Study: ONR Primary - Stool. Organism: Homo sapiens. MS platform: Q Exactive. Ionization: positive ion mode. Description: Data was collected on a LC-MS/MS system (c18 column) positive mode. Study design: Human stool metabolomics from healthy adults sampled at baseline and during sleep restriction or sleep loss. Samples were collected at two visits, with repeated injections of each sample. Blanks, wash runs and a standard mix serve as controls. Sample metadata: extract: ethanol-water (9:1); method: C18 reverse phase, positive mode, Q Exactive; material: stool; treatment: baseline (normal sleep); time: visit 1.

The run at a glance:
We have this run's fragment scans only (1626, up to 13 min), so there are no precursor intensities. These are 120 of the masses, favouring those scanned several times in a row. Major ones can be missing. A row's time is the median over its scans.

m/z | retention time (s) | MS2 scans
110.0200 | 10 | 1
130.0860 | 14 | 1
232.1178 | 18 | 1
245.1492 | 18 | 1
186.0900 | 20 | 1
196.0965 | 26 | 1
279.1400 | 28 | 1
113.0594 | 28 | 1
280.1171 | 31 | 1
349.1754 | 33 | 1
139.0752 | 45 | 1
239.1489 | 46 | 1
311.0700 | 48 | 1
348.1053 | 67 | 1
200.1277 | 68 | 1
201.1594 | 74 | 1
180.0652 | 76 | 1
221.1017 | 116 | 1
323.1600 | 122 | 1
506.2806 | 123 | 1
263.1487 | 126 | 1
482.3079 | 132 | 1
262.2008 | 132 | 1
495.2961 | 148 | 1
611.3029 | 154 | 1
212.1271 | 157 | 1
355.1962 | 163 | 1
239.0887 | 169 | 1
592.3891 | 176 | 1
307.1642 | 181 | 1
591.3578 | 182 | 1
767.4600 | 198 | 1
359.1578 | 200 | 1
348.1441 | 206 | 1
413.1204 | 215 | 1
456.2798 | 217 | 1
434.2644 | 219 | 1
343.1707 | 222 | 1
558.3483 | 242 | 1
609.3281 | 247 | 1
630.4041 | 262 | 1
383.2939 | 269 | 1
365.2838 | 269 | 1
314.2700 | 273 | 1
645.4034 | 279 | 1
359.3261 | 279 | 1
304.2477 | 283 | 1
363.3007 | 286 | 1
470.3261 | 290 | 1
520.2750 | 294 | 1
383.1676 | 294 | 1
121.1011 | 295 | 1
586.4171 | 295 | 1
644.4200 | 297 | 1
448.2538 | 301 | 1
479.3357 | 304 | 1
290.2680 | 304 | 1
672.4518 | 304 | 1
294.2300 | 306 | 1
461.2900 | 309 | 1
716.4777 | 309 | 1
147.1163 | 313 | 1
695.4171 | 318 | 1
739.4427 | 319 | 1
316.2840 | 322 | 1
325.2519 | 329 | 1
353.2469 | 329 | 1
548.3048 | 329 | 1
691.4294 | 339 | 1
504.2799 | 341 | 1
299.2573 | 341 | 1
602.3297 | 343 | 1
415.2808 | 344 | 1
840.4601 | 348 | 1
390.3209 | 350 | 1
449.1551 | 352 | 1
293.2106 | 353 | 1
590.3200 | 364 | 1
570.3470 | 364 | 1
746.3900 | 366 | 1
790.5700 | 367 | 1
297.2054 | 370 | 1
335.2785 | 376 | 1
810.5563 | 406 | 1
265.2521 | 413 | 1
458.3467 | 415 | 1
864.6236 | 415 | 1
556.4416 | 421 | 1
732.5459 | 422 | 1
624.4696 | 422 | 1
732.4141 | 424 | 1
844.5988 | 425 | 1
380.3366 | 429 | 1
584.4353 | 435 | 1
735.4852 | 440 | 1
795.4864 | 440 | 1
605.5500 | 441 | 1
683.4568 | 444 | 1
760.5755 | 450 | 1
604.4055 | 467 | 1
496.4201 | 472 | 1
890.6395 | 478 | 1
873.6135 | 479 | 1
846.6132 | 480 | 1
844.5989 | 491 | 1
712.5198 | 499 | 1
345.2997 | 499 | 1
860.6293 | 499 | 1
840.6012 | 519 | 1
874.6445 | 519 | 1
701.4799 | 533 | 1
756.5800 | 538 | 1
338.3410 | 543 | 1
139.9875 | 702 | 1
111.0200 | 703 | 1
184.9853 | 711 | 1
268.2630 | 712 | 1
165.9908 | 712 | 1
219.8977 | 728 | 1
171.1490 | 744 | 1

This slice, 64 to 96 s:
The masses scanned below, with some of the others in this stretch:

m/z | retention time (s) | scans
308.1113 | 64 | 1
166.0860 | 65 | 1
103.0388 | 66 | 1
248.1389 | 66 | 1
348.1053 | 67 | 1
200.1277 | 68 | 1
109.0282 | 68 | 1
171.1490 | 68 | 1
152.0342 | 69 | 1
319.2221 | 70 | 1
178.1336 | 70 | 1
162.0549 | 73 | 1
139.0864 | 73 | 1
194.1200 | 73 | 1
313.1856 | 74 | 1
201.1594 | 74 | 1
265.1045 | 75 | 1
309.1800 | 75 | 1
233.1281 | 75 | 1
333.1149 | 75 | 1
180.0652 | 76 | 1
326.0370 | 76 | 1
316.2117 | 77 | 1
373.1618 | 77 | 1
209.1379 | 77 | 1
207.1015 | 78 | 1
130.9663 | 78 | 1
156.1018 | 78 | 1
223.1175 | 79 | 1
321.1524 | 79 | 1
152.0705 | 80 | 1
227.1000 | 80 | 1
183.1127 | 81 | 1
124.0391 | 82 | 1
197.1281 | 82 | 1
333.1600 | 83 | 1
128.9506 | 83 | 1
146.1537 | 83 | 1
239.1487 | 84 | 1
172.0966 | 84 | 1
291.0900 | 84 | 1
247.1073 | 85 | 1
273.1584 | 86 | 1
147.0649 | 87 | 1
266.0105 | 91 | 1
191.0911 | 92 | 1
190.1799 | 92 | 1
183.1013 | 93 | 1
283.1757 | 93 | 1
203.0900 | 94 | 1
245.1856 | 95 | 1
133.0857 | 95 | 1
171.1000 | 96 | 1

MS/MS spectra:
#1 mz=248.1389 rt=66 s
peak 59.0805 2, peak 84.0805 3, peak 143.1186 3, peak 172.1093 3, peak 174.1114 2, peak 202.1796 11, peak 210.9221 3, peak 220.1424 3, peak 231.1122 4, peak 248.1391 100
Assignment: Neutral losses: NH3 to 231.1122. Small ions: 84.0805 C5H10N+. Possible markers: 84.0805 (lysine or pipecolate immonium).

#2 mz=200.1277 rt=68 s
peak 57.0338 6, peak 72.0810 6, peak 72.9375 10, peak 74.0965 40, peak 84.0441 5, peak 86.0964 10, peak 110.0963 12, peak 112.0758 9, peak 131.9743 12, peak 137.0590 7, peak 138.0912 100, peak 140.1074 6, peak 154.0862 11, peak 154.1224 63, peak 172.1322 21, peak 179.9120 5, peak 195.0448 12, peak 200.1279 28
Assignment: Ion C10H18NO3+, likely [M+H]+ of C10H17NO3; structure open.
Fragment ions:
  57.0338 C3H5O+
  72.0810 C4H10N+
  74.0965 C4H12N+
  84.0441 C4H6NO+
  86.0964 C5H12N+
  110.0963 C7H12N+ (loss of C3H6O3)
  112.0758 C6H10NO+ (loss of C4H8O2)
  137.0590 C8H9O2+
  138.0912 C8H12NO+ (loss of C2H6O2)
  140.1074 C8H14NO+ (loss of C2H4O2)
  154.0862 C8H12NO2+ (loss of C2H6O)
  154.1224 C9H16NO+ (loss of CH2O2)
  172.1322 C9H18NO2+ (loss of CO)
  200.1279 precursor

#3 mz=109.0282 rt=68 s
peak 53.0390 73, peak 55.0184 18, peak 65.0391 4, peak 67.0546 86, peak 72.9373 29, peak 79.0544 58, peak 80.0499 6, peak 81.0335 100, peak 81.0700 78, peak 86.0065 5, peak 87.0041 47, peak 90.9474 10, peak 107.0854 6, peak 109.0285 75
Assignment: [M+H-H2O]+ of C6H6O3; a weak lead is 5-Hydroxymethyl-2-furancarboxaldehyde, O=Cc1ccc(CO)o1 or something close to it.

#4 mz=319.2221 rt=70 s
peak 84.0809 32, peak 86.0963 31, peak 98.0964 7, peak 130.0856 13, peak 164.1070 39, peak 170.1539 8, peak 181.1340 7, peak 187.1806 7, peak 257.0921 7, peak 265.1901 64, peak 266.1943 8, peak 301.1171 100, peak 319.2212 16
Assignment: Neutral losses: 3 H2O to 265.1901. Small ions: 170.1539 C10H20NO+, 98.0964 C6H12N+, 86.0963 C5H12N+, 84.0809 C5H10N+. Possible markers: 86.0963 (leucine or isoleucine immonium), 84.0809 (lysine or pipecolate immonium).

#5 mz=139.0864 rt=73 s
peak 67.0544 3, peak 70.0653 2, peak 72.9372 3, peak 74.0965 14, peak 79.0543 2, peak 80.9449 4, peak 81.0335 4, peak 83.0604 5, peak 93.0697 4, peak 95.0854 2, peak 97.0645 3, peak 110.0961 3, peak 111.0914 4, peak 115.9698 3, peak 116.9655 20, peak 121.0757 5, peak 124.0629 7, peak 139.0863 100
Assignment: Ion C7H11N2O+, likely [M+H]+ of C7H10N2O; structure open.

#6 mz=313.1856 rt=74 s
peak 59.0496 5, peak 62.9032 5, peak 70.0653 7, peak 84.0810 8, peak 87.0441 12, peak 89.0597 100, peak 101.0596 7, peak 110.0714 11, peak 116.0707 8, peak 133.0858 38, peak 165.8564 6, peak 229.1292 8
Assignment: Ion C13H29O8+, likely [M+H]+ of C13H28O8; structure open.
Fragment ions:
  59.0496 C3H7O+
  87.0441 C4H7O2+
  89.0597 C4H9O2+
  101.0596 C5H9O2+

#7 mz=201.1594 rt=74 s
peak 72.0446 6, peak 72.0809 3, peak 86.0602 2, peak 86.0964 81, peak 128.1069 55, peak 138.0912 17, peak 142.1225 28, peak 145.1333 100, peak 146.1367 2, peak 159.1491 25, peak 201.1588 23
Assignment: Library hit: CCC(=O)NCCCCCNC(C)=O; C10H20N2O2; [M+H]+.
Fragment ions:
  72.0446 C3H6NO+
  72.0809 C4H10N+
  86.0602 C4H8NO+
  86.0964 C5H12N+
  128.1069 C7H14NO+ (loss of C3H7NO)
  138.0912 C8H12NO+
  142.1225 C8H16NO+ (piece *CCCCCNC(=O)CC)
  145.1333 C7H17N2O+ (piece *NCCCCCNC(C)=O)
  159.1491 C8H19N2O+ (loss of C2H2O)
  201.1588 precursor

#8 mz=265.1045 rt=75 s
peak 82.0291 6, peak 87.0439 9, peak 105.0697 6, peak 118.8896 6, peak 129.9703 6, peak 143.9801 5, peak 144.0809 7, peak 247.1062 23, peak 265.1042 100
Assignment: Small ions: 144.0809 C10H10N+, 105.0697 C8H9+, 87.0439 C4H7O2+, 82.0291 C4H4NO+.

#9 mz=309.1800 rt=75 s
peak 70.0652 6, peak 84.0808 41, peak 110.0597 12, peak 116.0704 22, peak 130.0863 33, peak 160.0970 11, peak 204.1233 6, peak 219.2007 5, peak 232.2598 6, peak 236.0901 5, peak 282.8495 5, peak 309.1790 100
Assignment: Best ion formula, uncertain: C16H25N2O4+.
Fragment ions:
  70.0652 C4H8N+
  84.0808 C5H10N+
  110.0597 C6H8NO+
  116.0704 C5H10NO2+
  130.0863 C6H12NO2+
  160.0970 C7H14NO3+
  204.1233 C9H18NO4+
  309.1790 precursor

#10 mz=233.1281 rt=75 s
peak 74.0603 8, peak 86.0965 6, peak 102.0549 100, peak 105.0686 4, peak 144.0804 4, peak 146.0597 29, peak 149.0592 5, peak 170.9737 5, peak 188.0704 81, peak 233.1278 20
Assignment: Likely 2-(dimethylamino)-3-(1H-indol-3-yl)propanoic acid, CN(C)C(Cc1c[nH]c2ccccc12)C(=O)O (C13H16N2O2, [M+H]+). Likely class: Indoles and derivatives.
Fragment ions:
  74.0603 C3H8NO+
  86.0965 C5H12N+
  102.0549 C4H8NO2+ (piece *C(C(=O)O)N(C)C)
  144.0804 C10H10N+ (loss of C3H7NO2)
  146.0597 C9H8NO+ (loss of C4H9NO)
  149.0592 C9H9O2+ (loss of C4H8N2)
  188.0704 C11H10NO2+ (loss of C2H7N)
  233.1278 precursor
Possible structures for C13H16N2O2 [M+H]+ (probability):
  2-(dimethylamino)-3-(1H-indol-3-yl)propanoic acid, CN(C)C(Cc1c[nH]c2ccccc12)C(=O)O, p=77%
  not listed, p=23%

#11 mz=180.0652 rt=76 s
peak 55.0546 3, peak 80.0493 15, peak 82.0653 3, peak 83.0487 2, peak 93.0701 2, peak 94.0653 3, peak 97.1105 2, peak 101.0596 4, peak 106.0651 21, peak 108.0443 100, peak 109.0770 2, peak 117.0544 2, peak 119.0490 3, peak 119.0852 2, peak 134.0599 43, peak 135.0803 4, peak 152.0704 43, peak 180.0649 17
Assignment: The ion is C9H10NO3+.
Fragment ions:
  80.0493 C5H6N+
  106.0651 C7H8N+ (loss of C2H2O3)
  108.0443 C6H6NO+ (loss of C3H4O2)
  134.0599 C8H8NO+ (loss of CH2O2)
  152.0704 C8H10NO2+ (loss of CO)
  180.0649 precursor
Possible structures (probability):
  2-[2-formyl-5-(hydroxymethyl)pyrrol-1-yl]propanoic acid, CC(C(=O)O)n1c(C=O)ccc1CO as [M+H-H2O]+ (in silico), p=17%
  CC1C(=O)OCc2ccc(C=O)n21 as [M+H]+, p=4%
  not listed, p=79%

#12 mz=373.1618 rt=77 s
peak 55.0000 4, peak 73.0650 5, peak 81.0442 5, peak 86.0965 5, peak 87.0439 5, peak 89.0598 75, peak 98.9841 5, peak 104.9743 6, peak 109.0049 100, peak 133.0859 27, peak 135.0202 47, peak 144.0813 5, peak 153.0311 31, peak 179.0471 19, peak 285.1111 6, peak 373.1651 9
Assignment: Formula candidates: C19H26NaO6+ 0.31. Small ions: 89.0598 C4H9O2+, 86.0965 C5H12N+. Possible markers: 89.0598 (polyethylene glycol unit).

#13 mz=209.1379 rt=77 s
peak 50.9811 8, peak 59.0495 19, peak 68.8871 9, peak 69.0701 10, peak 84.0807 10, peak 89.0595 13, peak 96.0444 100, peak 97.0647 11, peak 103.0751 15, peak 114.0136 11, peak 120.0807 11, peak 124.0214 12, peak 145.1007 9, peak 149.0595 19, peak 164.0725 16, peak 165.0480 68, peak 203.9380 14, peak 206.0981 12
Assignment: Small ions: 120.0807 C8H10N+, 103.0751 C5H11O2+, 96.0444 C5H6NO+, 89.0595 C4H9O2+, 84.0807 C5H10N+, 69.0701 C5H9+, 59.0495 C3H7O+.

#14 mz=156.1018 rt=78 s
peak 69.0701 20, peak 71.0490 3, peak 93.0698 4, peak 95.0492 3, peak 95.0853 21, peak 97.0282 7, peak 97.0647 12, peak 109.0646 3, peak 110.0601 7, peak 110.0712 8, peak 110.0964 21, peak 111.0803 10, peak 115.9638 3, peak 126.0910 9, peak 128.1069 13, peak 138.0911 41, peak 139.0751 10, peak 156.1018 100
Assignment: Ion C8H14NO2+, likely [M+H]+ of C8H13NO2; structure open.
Fragment ions:
  69.0701 C5H9+ (loss of C3H5NO2)
  71.0490 C4H7O+ (loss of C4H7NO)
  93.0698 C7H9+ (loss of CH5NO2)
  95.0492 C6H7O+ (loss of C2H7NO)
  95.0853 C7H11+ (loss of CH3NO2)
  97.0282 C5H5O2+ (loss of C3H9N)
  97.0647 C6H9O+ (loss of C2H5NO)
  109.0646 C7H9O+ (loss of CH5NO)
  110.0601 C6H8NO+ (loss of C2H6O)
  110.0964 C7H12N+ (loss of CH2O2)
  111.0803 C7H11O+ (loss of CH3NO)
  126.0910 C7H12NO+ (loss of CH2O)
  128.1069 C7H14NO+ (loss of CO)
  138.0911 C8H12NO+ (loss of H2O)
  139.0751 C8H11O2+ (loss of NH3)
  156.1018 precursor

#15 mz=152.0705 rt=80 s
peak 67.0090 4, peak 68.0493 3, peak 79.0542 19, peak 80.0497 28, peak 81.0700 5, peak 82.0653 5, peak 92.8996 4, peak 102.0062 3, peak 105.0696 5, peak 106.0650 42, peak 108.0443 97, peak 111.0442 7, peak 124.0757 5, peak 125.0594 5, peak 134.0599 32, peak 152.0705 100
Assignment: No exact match. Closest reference: 3-amino-4-hydroxybenzoic acid, Nc1cc(C(=O)O)ccc1O ([M+H-H2O]+ 136.0393), shifted by +16.0313 (+CH4). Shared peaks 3, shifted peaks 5. Ion formula C8H10NO2+. The formula is firmer than the structure.
Fragment ions:
  68.0493 C4H6N+ (loss of C4H4O2)
  79.0542 C6H7+ (loss of C2H3NO2)
  80.0497 C5H6N+ (loss of C3H4O2)
  81.0700 C6H9+ (loss of C2HNO2)
  106.0650 C7H8N+ (loss of CH2O2)
  108.0443 C6H6NO+ (loss of C2H4O)
  111.0442 C6H7O2+ (loss of C2H3N)
  124.0757 C7H10NO+ (loss of CO)
  134.0599 C8H8NO+ (loss of H2O)
  152.0705 precursor

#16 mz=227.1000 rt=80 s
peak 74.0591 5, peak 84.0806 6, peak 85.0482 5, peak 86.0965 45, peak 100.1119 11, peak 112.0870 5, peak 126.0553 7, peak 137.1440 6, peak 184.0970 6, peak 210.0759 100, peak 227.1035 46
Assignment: Small ions: 100.1119 C6H14N+, 86.0965 C5H12N+, 84.0806 C5H10N+. Possible markers: 86.0965 (leucine or isoleucine immonium).

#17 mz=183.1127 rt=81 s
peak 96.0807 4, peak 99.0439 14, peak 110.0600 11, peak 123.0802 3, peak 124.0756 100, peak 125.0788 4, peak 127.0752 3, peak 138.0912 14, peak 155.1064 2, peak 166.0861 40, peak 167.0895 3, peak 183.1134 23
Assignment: Ion C9H15N2O2+, likely [M+H]+ of C9H14N2O2; structure open.
Fragment ions:
  99.0439 C5H7O2+ (loss of C4H8N2)
  110.0600 C6H8NO+ (loss of C3H7NO)
  124.0756 C7H10NO+ (loss of C2H5NO)
  138.0912 C8H12NO+ (loss of CH3NO)
  166.0861 C9H12NO2+ (loss of NH3)
  183.1134 precursor

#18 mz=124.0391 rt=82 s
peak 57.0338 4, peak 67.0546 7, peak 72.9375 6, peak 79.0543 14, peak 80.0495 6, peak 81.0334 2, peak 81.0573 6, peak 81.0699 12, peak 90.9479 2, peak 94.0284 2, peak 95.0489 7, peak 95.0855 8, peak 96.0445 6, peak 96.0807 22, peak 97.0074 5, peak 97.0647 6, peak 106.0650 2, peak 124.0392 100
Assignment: Best ion formula, uncertain: C6H6NO2+.

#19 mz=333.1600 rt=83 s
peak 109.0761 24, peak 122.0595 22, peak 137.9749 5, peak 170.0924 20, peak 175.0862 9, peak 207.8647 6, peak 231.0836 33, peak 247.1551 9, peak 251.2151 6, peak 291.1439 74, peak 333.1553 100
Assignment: Small ions: 170.0924 C7H12N3O2+, 122.0595 C7H8NO+, 109.0761 C6H9N2+.

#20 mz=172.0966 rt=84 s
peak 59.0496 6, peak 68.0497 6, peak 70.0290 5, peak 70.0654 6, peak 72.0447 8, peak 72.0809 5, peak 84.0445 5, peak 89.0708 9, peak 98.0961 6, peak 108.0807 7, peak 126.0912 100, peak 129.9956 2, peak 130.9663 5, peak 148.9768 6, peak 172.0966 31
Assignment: The ion is C8H14NO3+.
Fragment ions:
  59.0496 C3H7O+
  68.0497 C4H6N+
  70.0290 C3H4NO+
  70.0654 C4H8N+
  72.0447 C3H6NO+
  72.0809 C4H10N+
  84.0445 C4H6NO+ (loss of C4H8O2)
  98.0961 C6H12N+ (loss of C2H2O3)
  108.0807 C7H10N+ (loss of CH2O2 + H2O)
  126.0912 C7H12NO+ (loss of CH2O2)
  172.0966 precursor

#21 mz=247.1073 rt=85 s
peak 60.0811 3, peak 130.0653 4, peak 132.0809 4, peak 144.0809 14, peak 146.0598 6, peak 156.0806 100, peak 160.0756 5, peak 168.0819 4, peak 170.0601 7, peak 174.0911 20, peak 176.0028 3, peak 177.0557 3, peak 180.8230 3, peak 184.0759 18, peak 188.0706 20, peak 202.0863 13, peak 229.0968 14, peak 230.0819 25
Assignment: Ion C13H15N2O3+, likely [M+H]+ of C13H14N2O3; structure open.
Fragment ions:
  130.0653 C9H8N+
  132.0809 C9H10N+
  144.0809 C10H10N+
  146.0598 C9H8NO+
  156.0806 C11H10N+ (loss of C2H5NO3)
  160.0756 C10H10NO+ (loss of C3H5NO2)
  170.0601 C11H8NO+ (loss of C2H7NO2)
  174.0911 C11H12NO+ (loss of C2H3NO2)
  184.0759 C12H10NO+ (loss of CH5NO2)
  188.0706 C11H10NO2+ (loss of C2H5NO)
  202.0863 C12H12NO2+ (loss of CH3NO)
  229.0968 C13H13N2O2+ (loss of H2O)
  230.0819 C13H12NO3+ (loss of NH3)
Possible structures for C13H14N2O3 [M+H]+ (probability):
  O=C(O)C1Cc2c([nH]c3ccccc23)C(CO)N1, p=43%
  2-amino-5-(1H-indol-3-yl)-4-oxopentanoic acid, NC(CC(=O)Cc1c[nH]c2ccccc12)C(=O)O, p=4%
  not listed, p=53%

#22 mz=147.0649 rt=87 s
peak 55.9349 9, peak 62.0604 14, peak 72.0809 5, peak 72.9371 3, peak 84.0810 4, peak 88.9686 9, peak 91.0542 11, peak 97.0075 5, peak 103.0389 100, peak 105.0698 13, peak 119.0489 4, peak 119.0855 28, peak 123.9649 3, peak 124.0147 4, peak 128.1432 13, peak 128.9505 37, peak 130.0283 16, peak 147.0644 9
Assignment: The ion is C6H11O4+.

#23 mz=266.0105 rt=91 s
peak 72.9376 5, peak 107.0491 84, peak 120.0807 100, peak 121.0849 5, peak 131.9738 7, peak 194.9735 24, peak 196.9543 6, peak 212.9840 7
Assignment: Small ions: 107.0491 C7H7O+.

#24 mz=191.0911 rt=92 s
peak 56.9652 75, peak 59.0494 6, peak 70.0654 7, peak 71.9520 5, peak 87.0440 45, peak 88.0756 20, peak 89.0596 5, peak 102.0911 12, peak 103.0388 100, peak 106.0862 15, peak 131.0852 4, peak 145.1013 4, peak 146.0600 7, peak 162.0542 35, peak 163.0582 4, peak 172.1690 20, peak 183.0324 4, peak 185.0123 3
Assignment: Ion C8H15O5+, likely [M+H]+ of C8H14O5; structure open.

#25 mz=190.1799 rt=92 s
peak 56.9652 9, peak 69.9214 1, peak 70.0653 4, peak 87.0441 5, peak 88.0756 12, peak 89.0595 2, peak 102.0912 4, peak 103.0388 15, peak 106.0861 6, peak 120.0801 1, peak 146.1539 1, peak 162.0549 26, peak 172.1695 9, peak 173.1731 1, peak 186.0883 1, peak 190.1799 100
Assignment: Ion C10H24NO2+, likely [M+H]+ of C10H23NO2; structure open.

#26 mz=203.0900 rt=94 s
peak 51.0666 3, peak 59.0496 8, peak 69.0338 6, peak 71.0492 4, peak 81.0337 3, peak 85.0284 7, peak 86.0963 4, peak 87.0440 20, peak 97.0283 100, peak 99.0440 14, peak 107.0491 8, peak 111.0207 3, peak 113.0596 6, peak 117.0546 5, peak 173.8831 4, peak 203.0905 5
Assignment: The ion is C9H15O5+.
Fragment ions:
  59.0496 C3H7O+
  69.0338 C4H5O+
  85.0284 C4H5O2+
  87.0440 C4H7O2+
  97.0283 C5H5O2+
  99.0440 C5H7O2+
  107.0491 C7H7O+
  113.0596 C6H9O2+ (loss of C3H6O3)
  117.0546 C5H9O3+ (loss of C4H6O2)
  203.0905 precursor

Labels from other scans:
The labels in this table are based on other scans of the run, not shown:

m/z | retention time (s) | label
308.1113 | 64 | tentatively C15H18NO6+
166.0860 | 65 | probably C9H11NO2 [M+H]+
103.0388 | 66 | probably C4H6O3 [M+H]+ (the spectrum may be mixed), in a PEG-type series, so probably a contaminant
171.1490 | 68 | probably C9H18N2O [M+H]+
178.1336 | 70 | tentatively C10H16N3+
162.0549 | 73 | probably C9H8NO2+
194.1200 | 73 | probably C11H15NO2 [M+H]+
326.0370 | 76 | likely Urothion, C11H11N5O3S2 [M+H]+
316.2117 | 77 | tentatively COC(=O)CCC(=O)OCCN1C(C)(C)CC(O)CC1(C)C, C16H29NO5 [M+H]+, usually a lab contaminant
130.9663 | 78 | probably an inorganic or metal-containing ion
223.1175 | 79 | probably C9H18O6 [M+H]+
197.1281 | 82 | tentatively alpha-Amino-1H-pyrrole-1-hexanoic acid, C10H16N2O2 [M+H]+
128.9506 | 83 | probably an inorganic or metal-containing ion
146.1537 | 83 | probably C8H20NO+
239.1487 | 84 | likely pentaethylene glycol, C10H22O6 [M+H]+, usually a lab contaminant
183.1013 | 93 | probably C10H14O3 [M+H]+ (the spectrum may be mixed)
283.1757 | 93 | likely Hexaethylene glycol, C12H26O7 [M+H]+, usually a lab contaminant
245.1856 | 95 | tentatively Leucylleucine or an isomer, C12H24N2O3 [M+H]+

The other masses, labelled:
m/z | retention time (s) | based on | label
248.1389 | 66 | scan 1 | not assigned
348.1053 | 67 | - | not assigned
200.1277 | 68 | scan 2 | probably C10H17NO3 [M+H]+
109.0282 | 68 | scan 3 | tentatively 5-Hydroxymethyl-2-furancarboxaldehyde or an isomer, C6H6O3 [M+H-H2O]+
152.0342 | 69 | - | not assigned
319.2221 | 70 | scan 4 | not assigned
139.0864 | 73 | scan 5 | probably C7H10N2O [M+H]+
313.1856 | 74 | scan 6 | probably C13H28O8 [M+H]+
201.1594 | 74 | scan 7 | putatively CCC(=O)NCCCCCNC(C)=O, C10H20N2O2 [M+H]+
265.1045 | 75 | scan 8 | not assigned
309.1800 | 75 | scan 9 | tentatively C16H25N2O4+
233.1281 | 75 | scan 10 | likely 2-(dimethylamino)-3-(1H-indol-3-yl)propanoic acid, C13H16N2O2 [M+H]+
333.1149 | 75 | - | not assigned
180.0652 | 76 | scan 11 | C9H10NO3+
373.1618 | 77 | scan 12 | not assigned
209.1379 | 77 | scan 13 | not assigned
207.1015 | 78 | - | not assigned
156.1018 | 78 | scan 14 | probably C8H13NO2 [M+H]+
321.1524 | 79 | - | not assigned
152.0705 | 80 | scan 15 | C8H10NO2+
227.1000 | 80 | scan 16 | not assigned
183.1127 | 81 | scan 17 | probably C9H14N2O2 [M+H]+
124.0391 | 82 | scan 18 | tentatively C6H6NO2+
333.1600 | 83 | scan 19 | not assigned
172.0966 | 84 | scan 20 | C8H14NO3+
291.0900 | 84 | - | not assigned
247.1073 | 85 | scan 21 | probably C13H14N2O3 [M+H]+
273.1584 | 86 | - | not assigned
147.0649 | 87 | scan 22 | probably C6H11O4+, in a PEG-type series, so probably a contaminant
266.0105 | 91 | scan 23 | not assigned
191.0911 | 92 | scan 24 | probably C8H14O5 [M+H]+, in a PEG-type series, so probably a contaminant
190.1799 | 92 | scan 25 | probably C10H23NO2 [M+H]+
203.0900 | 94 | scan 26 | C9H15O5+
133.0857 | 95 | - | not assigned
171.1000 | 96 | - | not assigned